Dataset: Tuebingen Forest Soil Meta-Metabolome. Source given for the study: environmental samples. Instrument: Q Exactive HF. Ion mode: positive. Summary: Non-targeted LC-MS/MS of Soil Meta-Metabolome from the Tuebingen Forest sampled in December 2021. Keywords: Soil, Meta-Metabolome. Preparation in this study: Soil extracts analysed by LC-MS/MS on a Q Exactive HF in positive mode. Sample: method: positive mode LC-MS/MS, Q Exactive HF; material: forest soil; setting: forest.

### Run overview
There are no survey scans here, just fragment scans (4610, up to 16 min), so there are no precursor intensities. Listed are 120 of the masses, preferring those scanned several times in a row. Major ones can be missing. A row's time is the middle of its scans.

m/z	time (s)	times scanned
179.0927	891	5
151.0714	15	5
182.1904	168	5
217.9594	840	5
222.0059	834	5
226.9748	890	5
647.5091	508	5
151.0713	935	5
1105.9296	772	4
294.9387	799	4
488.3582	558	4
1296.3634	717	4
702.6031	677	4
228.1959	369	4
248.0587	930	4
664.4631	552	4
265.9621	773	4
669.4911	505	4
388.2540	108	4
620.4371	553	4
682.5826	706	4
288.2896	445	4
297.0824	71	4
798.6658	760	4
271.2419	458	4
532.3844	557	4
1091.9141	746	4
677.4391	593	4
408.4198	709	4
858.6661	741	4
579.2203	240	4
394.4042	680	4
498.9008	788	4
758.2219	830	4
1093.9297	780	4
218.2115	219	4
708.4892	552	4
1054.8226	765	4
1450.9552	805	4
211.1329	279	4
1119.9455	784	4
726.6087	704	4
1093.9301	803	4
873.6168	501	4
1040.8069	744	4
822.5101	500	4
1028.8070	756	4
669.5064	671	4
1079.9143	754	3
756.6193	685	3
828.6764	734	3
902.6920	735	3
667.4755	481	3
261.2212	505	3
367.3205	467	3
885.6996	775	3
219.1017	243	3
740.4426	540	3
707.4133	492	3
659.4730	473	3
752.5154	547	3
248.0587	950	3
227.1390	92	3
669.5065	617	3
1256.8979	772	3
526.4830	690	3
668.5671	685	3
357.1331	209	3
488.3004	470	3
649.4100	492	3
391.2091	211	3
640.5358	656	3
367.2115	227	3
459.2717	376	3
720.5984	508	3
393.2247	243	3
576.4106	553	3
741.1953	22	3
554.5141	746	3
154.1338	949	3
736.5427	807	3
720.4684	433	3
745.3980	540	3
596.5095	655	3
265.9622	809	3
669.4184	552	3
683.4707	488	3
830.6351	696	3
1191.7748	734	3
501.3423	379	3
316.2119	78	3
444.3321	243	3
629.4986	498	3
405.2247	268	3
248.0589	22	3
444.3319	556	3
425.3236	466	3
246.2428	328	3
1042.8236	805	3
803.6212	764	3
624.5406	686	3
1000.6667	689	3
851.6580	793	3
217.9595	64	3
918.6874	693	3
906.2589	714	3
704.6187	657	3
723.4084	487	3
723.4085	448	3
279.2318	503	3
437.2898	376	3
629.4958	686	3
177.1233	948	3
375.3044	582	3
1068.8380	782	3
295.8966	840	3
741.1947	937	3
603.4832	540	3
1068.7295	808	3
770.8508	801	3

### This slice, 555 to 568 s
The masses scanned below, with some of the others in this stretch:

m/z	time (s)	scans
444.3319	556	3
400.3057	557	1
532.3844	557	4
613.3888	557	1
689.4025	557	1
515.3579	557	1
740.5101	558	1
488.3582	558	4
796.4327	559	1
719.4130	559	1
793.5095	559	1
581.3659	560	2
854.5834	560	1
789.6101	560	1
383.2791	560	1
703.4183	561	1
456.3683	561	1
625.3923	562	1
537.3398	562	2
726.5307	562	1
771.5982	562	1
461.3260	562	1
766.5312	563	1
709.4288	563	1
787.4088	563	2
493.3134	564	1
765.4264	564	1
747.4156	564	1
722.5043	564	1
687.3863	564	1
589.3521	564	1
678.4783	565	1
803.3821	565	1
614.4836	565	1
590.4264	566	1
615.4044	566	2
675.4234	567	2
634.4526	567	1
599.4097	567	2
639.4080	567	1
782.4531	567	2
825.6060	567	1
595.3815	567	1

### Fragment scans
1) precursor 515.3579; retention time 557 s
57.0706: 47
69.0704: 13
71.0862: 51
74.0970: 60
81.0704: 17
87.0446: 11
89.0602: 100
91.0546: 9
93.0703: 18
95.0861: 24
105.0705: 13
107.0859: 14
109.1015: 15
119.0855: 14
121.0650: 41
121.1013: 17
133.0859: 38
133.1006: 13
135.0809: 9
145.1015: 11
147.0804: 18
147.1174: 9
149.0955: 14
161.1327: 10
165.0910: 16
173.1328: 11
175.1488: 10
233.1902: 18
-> [M+H]+ of C28H50O8; best candidate, uncertain: CC(C)(C)CC(C)(C)c1ccc(OCCOCCOCCOCCOCCOCCOCCO)cc1. This scan alone may not settle the call.
Ranked candidates for C28H50O8 [M+H]+: CC(C)(C)CC(C)(C)c1ccc(OCCOCCOCCOCCOCCOCCOCCO)cc1 0.64 | none of these 0.36
Peak assignments: 57.0706 = C4H9+ | 69.0704 = C5H9+ | 71.0862 = C5H11+ | 81.0704 = C6H9+ | 87.0446 = C4H7O2+ | 91.0546 = C7H7+ | 93.0703 = C7H9+ | 95.0861 = C7H11+ | 105.0705 = C8H9+ | 107.0859 = C8H11+ | 109.1015 = C8H13+ | 119.0855 = C9H11+ | 121.0650 = C8H9O+ | 135.0809 = C9H11O+ | 147.0804 = C10H11O+ | 149.0955 = C10H13O+ | 161.1327 = C12H17+ | 165.0910 = C10H13O2+ | 173.1328 = C13H17+ | 175.1488 = C13H19+ | 233.1902 = C16H25O+

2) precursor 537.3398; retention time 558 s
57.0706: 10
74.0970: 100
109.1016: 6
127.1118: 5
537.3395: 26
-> Elutes with scan 1, and together they fit one molecule, C28H50O8, as [M+H]+ there and [M+Na]+ here. That would make the ion C28H50NaO8+.

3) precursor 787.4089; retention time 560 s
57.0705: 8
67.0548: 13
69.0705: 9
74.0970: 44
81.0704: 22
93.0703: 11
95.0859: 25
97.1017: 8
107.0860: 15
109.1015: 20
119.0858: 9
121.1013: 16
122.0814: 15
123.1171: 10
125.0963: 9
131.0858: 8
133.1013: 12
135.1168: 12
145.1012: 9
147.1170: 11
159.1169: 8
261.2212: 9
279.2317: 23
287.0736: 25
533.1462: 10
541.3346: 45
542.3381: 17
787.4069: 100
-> Ion C37H64NaO16+, likely [M+Na]+ of C37H64O16; structure open. This ion alone may not settle the call.
Peak assignments: 57.0705 = C4H9+ | 67.0548 = C5H7+ | 69.0705 = C5H9+ | 81.0704 = C6H9+ | 93.0703 = C7H9+ | 95.0859 = C7H11+ | 97.1017 = C7H13+ | 107.0860 = C8H11+ | 109.1015 = C8H13+ | 119.0858 = C9H11+ | 125.0963 = C8H13O+ | 131.0858 = C10H11+ | 261.2212 = C18H29O+ | 279.2317 = C18H31O2+ | 287.0736 = C10H16NaO8+ | 541.3346 = C27H50NaO9+ | 787.4069 = C37H64NaO16+ precursor

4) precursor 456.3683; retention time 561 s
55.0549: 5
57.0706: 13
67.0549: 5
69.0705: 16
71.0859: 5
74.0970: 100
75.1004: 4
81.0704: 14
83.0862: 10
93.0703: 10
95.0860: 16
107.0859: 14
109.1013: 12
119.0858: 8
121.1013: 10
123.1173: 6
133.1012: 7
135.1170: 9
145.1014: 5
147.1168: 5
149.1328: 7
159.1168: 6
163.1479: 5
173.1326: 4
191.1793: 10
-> Ion formula C26H50NO5+; adduct and structure open.
Peak assignments: 55.0549 = C4H7+ | 57.0706 = C4H9+ | 67.0549 = C5H7+ | 69.0705 = C5H9+ | 71.0859 = C5H11+ | 81.0704 = C6H9+ | 83.0862 = C6H11+ | 93.0703 = C7H9+ | 95.0860 = C7H11+ | 107.0859 = C8H11+ | 109.1013 = C8H13+ | 119.0858 = C9H11+ | 149.1328 = C11H17+ | 163.1479 = C12H19+ | 173.1326 = C13H17+ | 191.1793 = C14H23+

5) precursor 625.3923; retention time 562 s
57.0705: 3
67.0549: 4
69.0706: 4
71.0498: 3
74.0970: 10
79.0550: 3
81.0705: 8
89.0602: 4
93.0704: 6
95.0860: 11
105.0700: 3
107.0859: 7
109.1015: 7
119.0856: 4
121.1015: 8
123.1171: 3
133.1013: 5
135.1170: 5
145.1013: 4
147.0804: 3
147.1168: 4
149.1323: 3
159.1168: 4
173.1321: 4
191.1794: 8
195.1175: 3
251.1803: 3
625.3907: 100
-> Fragments with one fitting formula: 149.1323 C11H17+, 119.0856 C9H11+, 109.1015 C8H13+, 107.0859 C8H11+, 105.0700 C8H9+, 95.0860 C7H11+, 93.0704 C7H9+, 89.0602 C4H9O2+, 74.0970 C4H12N+. Often a marker: 89.0602 (polyethylene glycol unit); isomers are possible.

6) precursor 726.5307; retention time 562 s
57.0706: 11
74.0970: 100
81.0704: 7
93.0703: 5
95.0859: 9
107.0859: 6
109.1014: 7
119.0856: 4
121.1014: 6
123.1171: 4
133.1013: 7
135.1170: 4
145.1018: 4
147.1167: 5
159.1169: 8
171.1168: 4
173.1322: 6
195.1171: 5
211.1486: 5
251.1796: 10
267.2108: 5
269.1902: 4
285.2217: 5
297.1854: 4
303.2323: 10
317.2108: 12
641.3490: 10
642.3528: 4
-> Fragments with one fitting formula: 173.1322 C13H17+, 109.1014 C8H13+, 107.0859 C8H11+, 95.0859 C7H11+, 93.0703 C7H9+, 81.0704 C6H9+.

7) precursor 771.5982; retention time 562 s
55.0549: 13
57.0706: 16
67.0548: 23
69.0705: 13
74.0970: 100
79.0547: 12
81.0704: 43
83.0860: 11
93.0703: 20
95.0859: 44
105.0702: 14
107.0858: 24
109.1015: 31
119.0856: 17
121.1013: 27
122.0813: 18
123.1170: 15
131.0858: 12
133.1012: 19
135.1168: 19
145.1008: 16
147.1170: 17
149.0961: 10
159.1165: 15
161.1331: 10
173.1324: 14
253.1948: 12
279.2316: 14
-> Fragments with one fitting formula: 173.1324 C13H17+, 161.1331 C12H17+, 149.0961 C10H13O+, 131.0858 C10H11+, 122.0813 C4H12NO3+, 119.0856 C9H11+, 109.1015 C8H13+, 107.0858 C8H11+, 105.0702 C8H9+, 95.0859 C7H11+, 93.0703 C7H9+, 83.0860 C6H11+, 81.0704 C6H9+, 79.0547 C6H7+.

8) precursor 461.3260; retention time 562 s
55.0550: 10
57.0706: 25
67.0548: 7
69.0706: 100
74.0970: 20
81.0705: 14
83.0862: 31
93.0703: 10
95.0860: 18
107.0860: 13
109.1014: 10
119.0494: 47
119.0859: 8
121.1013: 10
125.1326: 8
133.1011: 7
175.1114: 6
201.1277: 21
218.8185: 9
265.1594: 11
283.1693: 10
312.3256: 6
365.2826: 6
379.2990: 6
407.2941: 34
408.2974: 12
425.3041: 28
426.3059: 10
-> Ion C28H45O5+, likely [M+H]+ of C28H44O5; structure open.
Peak assignments: 55.0550 = C4H7+ | 57.0706 = C4H9+ | 67.0548 = C5H7+ | 69.0706 = C5H9+ | 81.0705 = C6H9+ | 83.0862 = C6H11+ | 93.0703 = C7H9+ | 95.0860 = C7H11+ | 107.0860 = C8H11+ | 109.1014 = C8H13+ | 119.0494 = C8H7O+ | 119.0859 = C9H11+ | 125.1326 = C9H17+ | 175.1114 = C12H15O+ | 201.1277 = C14H17O+ | 379.2990 = C27H39O+ | 407.2941 = C28H39O2+ (loss of 3 H2O)

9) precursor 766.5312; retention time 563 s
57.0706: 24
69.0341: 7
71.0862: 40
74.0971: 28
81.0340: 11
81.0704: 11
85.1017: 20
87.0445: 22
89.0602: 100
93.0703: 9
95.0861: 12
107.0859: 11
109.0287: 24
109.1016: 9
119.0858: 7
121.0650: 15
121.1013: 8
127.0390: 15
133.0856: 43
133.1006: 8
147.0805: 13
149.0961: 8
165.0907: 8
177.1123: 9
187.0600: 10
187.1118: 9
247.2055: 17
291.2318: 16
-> Ion formula C39H76NO13+; adduct and structure open. Class: Phenol ethers.
Peak assignments: 57.0706 = C4H9+ | 69.0341 = C4H5O+ | 71.0862 = C5H11+ | 81.0340 = C5H5O+ | 81.0704 = C6H9+ | 85.1017 = C6H13+ | 87.0445 = C4H7O2+ | 89.0602 = C4H9O2+ | 93.0703 = C7H9+ | 95.0861 = C7H11+ | 107.0859 = C8H11+ | 109.0287 = C6H5O2+ | 109.1016 = C8H13+ | 119.0858 = C9H11+ | 121.0650 = C8H9O+ | 127.0390 = C6H7O3+ | 147.0805 = C10H11O+ | 149.0961 = C10H13O+ | 165.0907 = C10H13O2+ | 177.1123 = C8H17O4+ | 187.0600 = C8H11O5+ | 187.1118 = C13H15O+ | 247.2055 = C17H27O+ | 291.2318 = C19H31O2+

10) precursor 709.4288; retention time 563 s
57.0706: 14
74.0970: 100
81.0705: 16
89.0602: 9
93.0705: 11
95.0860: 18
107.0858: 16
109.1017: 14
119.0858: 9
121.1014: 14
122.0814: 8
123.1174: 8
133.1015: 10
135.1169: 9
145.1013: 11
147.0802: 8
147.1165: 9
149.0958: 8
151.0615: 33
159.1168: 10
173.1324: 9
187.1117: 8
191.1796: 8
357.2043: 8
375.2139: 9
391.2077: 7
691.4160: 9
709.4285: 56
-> Fragments with one fitting formula: 173.1324 C13H17+, 151.0615 C6H7N4O+, 149.0958 C10H13O+, 147.0802 C10H11O+, 122.0814 C4H12NO3+, 119.0858 C9H11+, 109.1017 C8H13+, 107.0858 C8H11+, 95.0860 C7H11+, 89.0602 C4H9O2+.

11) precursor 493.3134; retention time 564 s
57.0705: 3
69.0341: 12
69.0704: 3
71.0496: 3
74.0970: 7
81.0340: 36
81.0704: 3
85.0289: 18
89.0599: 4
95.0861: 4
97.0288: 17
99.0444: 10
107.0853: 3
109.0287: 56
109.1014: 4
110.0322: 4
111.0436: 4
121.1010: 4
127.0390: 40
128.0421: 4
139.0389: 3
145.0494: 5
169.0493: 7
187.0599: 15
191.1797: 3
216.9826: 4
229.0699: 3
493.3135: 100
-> Ion C26H46NaO7+, likely [M+Na]+ of C26H46O7; structure open. This ion alone may not settle the call.
Peak assignments: 57.0705 = C4H9+ | 69.0341 = C4H5O+ | 69.0704 = C5H9+ | 71.0496 = C4H7O+ | 81.0340 = C5H5O+ | 81.0704 = C6H9+ | 85.0289 = C4H5O2+ | 95.0861 = C7H11+ | 97.0288 = C5H5O2+ | 99.0444 = C5H7O2+ | 107.0853 = C8H11+ | 109.0287 = C6H5O2+ | 109.1014 = C8H13+ | 111.0436 = C6H7O2+ | 127.0390 = C6H7O3+ | 139.0389 = C7H7O3+ | 145.0494 = C6H9O4+ | 169.0493 = C8H9O4+ | 187.0599 = C8H11O5+ | 191.1797 = C14H23+ | 493.3135 = C26H46NaO7+ precursor

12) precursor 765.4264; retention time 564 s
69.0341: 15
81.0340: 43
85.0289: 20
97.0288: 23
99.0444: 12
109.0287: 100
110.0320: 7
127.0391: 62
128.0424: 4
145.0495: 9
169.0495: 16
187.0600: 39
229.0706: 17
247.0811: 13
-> Appears at about the same time as scan 3, and the two masses fit one molecule, C37H64O16, as [M+Na]+ there and [M+H]+ here. So this ion is probably C37H65O16+.
Peak assignments: 69.0341 = C4H5O+ | 81.0340 = C5H5O+ | 85.0289 = C4H5O2+ | 97.0288 = C5H5O2+ | 99.0444 = C5H7O2+ | 109.0287 = C6H5O2+ | 127.0391 = C6H7O3+ | 145.0495 = C6H9O4+ | 169.0495 = C8H9O4+ | 187.0600 = C8H11O5+ | 229.0706 = C10H13O6+ | 247.0811 = C10H15O7+

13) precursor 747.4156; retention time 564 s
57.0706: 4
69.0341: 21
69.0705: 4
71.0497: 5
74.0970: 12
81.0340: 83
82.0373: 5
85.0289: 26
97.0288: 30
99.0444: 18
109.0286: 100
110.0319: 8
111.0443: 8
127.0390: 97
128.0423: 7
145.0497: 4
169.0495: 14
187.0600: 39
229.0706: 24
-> Best ion formula, uncertain: C37H63O15+. This ion alone may not settle the call.
Peak assignments: 57.0706 = C4H9+ | 69.0341 = C4H5O+ | 69.0705 = C5H9+ | 71.0497 = C4H7O+ | 81.0340 = C5H5O+ | 85.0289 = C4H5O2+ | 97.0288 = C5H5O2+ | 99.0444 = C5H7O2+ | 109.0286 = C6H5O2+ | 111.0443 = C6H7O2+ | 127.0390 = C6H7O3+ | 145.0497 = C6H9O4+ | 169.0495 = C8H9O4+ | 187.0600 = C8H11O5+ | 229.0706 = C10H13O6+

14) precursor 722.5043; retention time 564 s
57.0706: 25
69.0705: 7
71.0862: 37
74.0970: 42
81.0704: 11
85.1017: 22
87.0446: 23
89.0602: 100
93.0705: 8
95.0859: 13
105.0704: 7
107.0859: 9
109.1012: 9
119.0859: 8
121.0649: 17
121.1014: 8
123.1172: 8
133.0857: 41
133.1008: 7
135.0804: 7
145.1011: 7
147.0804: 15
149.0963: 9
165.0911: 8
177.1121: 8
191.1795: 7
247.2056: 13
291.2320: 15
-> Ion formula C37H72NO12+; adduct and structure open.
Peak assignments: 57.0706 = C4H9+ | 69.0705 = C5H9+ | 71.0862 = C5H11+ | 81.0704 = C6H9+ | 85.1017 = C6H13+ | 87.0446 = C4H7O2+ | 89.0602 = C4H9O2+ | 93.0705 = C7H9+ | 95.0859 = C7H11+ | 105.0704 = C8H9+ | 107.0859 = C8H11+ | 109.1012 = C8H13+ | 119.0859 = C9H11+ | 121.0649 = C8H9O+ | 135.0804 = C9H11O+ | 147.0804 = C10H11O+ | 149.0963 = C10H13O+ | 165.0911 = C10H13O2+ | 177.1121 = C8H17O4+ | 191.1795 = C14H23+ | 247.2056 = C17H27O+ | 291.2320 = C19H31O2+

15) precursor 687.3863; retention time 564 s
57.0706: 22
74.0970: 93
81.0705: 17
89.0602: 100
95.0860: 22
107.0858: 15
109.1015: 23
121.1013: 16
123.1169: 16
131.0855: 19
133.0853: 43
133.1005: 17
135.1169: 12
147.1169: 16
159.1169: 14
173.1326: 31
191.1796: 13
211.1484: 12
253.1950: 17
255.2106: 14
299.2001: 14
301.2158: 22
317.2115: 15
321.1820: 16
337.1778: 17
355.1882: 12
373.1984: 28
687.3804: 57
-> Fragments with one fitting formula: 173.1326 C13H17+, 131.0855 C10H11+, 109.1015 C8H13+, 107.0858 C8H11+, 95.0860 C7H11+, 89.0602 C4H9O2+. Often a marker: 89.0602 (polyethylene glycol unit); isomers are possible.

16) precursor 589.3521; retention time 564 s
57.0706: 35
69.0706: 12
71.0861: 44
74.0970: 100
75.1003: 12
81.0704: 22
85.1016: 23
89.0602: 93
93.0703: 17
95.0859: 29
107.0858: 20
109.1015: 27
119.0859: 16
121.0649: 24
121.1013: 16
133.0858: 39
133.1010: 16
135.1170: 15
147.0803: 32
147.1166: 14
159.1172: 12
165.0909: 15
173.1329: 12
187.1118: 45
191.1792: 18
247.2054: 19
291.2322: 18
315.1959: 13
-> Fragments with one fitting formula: 173.1329 C13H17+, 147.0803 C10H11O+, 121.0649 C8H9O+, 119.0859 C9H11+, 109.1015 C8H13+, 107.0858 C8H11+, 95.0859 C7H11+, 93.0703 C7H9+, 89.0602 C4H9O2+, 85.1016 C6H13+, 81.0704 C6H9+. Often a marker: 89.0602 (polyethylene glycol unit); isomers are possible.

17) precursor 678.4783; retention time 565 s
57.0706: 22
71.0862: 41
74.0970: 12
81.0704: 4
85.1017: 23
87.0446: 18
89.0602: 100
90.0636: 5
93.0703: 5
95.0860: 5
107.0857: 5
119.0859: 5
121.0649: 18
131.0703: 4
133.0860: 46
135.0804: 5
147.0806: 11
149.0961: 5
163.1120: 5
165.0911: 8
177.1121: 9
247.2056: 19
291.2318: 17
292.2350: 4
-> Tentatively CCCCCCCCCc1ccc(OCCOCCOCCOCCOCCOCCOCCOCCOCCOCCO)cc1 or a related isomer (C35H64O11, [M+NH4]+).
Ranked candidates for C35H64O11 [M+NH4]+: CCCCCCCCCc1ccc(OCCOCCOCCOCCOCCOCCOCCOCCOCCOCCO)cc1 0.17 | CCCCCCC(C)(C)c1ccc(OCCOCCOCCOCCOCCOCCOCCOCCOCCOCCO)cc1 0.14 | CC(C)CC(C)CC(C)c1ccc(OCCOCCOCCOCCOCCOCCOCCOCCOCCOCCO)cc1 0.06 | none of these 0.63
Peak assignments: 57.0706 = C4H9+ | 71.0862 = C5H11+ | 81.0704 = C6H9+ | 85.1017 = C6H13+ | 87.0446 = C4H7O2+ | 89.0602 = C4H9O2+ | 93.0703 = C7H9+ | 95.0860 = C7H11+ | 107.0857 = C8H11+ | 119.0859 = C9H11+ | 121.0649 = C8H9O+ | 131.0703 = C6H11O3+ | 135.0804 = C9H11O+ | 147.0806 = C10H11O+ | 149.0961 = C10H13O+ | 163.1120 = C11H15O+ | 165.0911 = C10H13O2+ | 177.1121 = C8H17O4+ | 247.2056 = C17H27O+ | 291.2318 = C19H31O2+

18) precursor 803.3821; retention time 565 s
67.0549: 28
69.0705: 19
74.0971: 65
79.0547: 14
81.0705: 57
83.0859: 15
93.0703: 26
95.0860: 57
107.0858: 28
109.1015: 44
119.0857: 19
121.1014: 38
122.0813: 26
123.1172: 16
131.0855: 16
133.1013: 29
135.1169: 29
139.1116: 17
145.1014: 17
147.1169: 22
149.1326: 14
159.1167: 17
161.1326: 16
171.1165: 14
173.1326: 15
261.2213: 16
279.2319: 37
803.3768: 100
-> Appears at about the same time as scan 3, and together they fit one molecule, C37H64O16, as [M+Na]+ there and [M+K]+ here. Going by this scan only: Fragments with one fitting formula: 173.1326 C13H17+, 161.1326 C12H17+, 149.1326 C11H17+, 139.1116 C9H15O+, 131.0855 C10H11+, 122.0813 C4H12NO3+, 119.0857 C9H11+, 109.1015 C8H13+, 107.0858 C8H11+, 95.0860 C7H11+, 93.0703 C7H9+, 83.0859 C6H11+, 79.0547 C6H7+.

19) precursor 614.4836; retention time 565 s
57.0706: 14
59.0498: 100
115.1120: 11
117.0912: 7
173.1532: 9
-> Ion C31H68NO10+, likely [M+NH4]+ of C31H64O10; structure open. Class: Organooxygen compounds.
Ranked candidates for C31H64O10 [M+NH4]+: CCCCOCC(C)OCC(C)OCC(C)OCC(C)OCC(C)OCC(C)OCC(C)OCC(C)OCC(C)O 0.46 | CCCCOC(C)COC(C)COC(C)COC(C)COC(C)COC(C)COC(C)COC(C)COC(C)CO 0.09 | none of these 0.45
Peak assignments: 57.0706 = C4H9+ | 59.0498 = C3H7O+ | 115.1120 = C7H15O+ | 117.0912 = C6H13O2+ | 173.1532 = C10H21O2+

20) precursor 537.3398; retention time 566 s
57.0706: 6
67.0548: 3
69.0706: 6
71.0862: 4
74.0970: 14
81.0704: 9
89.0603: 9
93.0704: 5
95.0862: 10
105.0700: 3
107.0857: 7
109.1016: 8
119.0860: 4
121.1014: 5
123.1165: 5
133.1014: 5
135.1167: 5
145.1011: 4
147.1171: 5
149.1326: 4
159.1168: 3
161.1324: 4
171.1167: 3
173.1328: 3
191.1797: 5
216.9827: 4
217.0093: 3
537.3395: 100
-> Elutes with scan 1, and the two masses fit one molecule, C28H50O8, as [M+H]+ there and [M+Na]+ here. The ion is then C28H50NaO8+.
Peak assignments: 57.0706 = C4H9+ | 67.0548 = C5H7+ | 69.0706 = C5H9+ | 71.0862 = C5H11+ | 81.0704 = C6H9+ | 93.0704 = C7H9+ | 95.0862 = C7H11+ | 105.0700 = C8H9+ | 107.0857 = C8H11+ | 109.1016 = C8H13+ | 119.0860 = C9H11+ | 149.1326 = C11H17+ | 161.1324 = C12H17+ | 171.1167 = C13H15+ | 173.1328 = C13H17+ | 191.1797 = C14H23+ | 537.3395 = C28H50NaO8+ precursor

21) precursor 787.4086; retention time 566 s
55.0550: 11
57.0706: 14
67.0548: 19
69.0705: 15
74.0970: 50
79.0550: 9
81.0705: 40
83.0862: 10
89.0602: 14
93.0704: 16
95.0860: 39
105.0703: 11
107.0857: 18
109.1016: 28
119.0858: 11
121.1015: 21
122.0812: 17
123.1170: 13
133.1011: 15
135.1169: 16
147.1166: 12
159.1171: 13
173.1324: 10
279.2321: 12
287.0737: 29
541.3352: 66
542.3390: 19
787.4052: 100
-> Ion C37H64NaO16+, likely [M+Na]+ of C37H64O16; structure open. This ion alone may not settle the call.
Peak assignments: 55.0550 = C4H7+ | 57.0706 = C4H9+ | 67.0548 = C5H7+ | 69.0705 = C5H9+ | 79.0550 = C6H7+ | 81.0705 = C6H9+ | 83.0862 = C6H11+ | 89.0602 = C4H9O2+ | 93.0704 = C7H9+ | 95.0860 = C7H11+ | 105.0703 = C8H9+ | 107.0857 = C8H11+ | 109.1016 = C8H13+ | 119.0858 = C9H11+ | 173.1324 = C13H17+ | 279.2321 = C18H31O2+ | 287.0737 = C10H16NaO8+ | 541.3352 = C27H50NaO9+ | 787.4052 = C37H64NaO16+ precursor

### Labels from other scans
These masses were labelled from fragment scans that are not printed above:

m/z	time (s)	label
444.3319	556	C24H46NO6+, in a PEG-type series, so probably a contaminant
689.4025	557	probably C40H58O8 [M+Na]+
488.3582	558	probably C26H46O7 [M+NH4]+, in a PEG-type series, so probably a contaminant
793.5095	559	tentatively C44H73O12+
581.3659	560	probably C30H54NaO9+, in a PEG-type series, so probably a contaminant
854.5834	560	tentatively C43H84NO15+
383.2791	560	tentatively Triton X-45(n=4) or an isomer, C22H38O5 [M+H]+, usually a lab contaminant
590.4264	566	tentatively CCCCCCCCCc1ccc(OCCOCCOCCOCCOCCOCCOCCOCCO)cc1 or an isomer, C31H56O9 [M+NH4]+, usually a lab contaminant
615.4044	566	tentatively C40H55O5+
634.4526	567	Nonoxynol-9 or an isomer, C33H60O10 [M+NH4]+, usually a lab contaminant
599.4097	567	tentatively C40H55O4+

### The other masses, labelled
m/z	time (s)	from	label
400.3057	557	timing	probably [M+NH4]+ of the molecule that gives 383.2791 (tentatively Triton X-45(n=4) or an isomer), usually a lab contaminant
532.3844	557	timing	probably [M+NH4]+ of the molecule that gives 515.3579 (C28H50O8), usually a lab contaminant
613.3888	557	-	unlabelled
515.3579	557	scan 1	tentatively CC(C)(C)CC(C)(C)c1ccc(OCCOCCOCCOCCOCCOCCOCCO)cc1, C28H50O8 [M+H]+, usually a lab contaminant
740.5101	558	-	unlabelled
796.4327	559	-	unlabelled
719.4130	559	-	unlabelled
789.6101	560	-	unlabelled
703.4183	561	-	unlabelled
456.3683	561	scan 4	C26H50NO5+
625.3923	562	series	probably an ethoxylated polymer, one of a series with steps of C2H4O
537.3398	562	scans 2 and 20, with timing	probably [M+Na]+ of the molecule that gives 515.3579 (C28H50O8), usually a lab contaminant
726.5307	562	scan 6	unlabelled
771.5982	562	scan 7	unlabelled
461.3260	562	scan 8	probably C28H44O5 [M+H]+
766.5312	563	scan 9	C39H76NO13+
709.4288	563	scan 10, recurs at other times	unlabelled (perhaps background, or a peak's tail)
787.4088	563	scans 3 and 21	probably C37H64O16 [M+Na]+
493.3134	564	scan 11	probably C26H46O7 [M+Na]+, in a PEG-type series, so probably a contaminant
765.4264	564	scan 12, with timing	probably [M+H]+ of the molecule that gives 787.4088 (C37H64O16)
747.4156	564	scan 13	tentatively C37H63O15+
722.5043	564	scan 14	C37H72NO12+
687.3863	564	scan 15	unlabelled
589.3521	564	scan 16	unlabelled
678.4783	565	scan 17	tentatively CCCCCCCCCc1ccc(OCCOCCOCCOCCOCCOCCOCCOCCOCCOCCO)cc1 or an isomer, C35H64O11 [M+NH4]+, usually a lab contaminant
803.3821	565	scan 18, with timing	probably [M+K]+ of the molecule that gives 787.4088 (C37H64O16)
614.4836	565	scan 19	probably C31H64O10 [M+NH4]+
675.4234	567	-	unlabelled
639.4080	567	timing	probably [M+Na]+ of the molecule that gives 634.4526 (Nonoxynol-9 or an isomer), usually a lab contaminant
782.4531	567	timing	probably [M+NH4]+ of the molecule that gives 787.4088 (C37H64O16)
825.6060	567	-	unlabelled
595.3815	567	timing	probably [M+Na]+ of the molecule that gives 590.4264 (tentatively CCCCCCCCCc1ccc(OCCOCCOCCOCCOCCOCCOCCOCCO)cc1 or an isomer), usually a lab contaminant

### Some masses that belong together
- At 557 s, 3 masses probably come from one molecule, tentatively CC(C)(C)CC(C)(C)c1ccc(OCCOCCOCCOCCOCCOCCOCCO)cc1 (C28H50O8), usually a lab contaminant: 515.3579 [M+H]+, 537.3398 [M+Na]+ and 532.3844 [M+NH4]+.
- At 560 s, 2 masses probably come from one molecule, tentatively Triton X-45(n=4) or an isomer (C22H38O5), usually a lab contaminant: 383.2791 [M+H]+ and 400.3057 [M+NH4]+.
- At 563 s, 4 masses probably come from one molecule, C37H64O16: 787.4088 [M+Na]+, 765.4264 [M+H]+, 782.4531 [M+NH4]+ and 803.3821 [M+K]+.
- At 566 s, 2 masses probably come from one molecule, tentatively CCCCCCCCCc1ccc(OCCOCCOCCOCCOCCOCCOCCOCCO)cc1 or an isomer (C31H56O9), usually a lab contaminant: 590.4264 [M+NH4]+ and 595.3815 [M+Na]+.
- At 567 s, 2 masses probably come from one molecule, Nonoxynol-9 or an isomer (C33H60O10), usually a lab contaminant: 634.4526 [M+NH4]+ and 639.4080 [M+Na]+.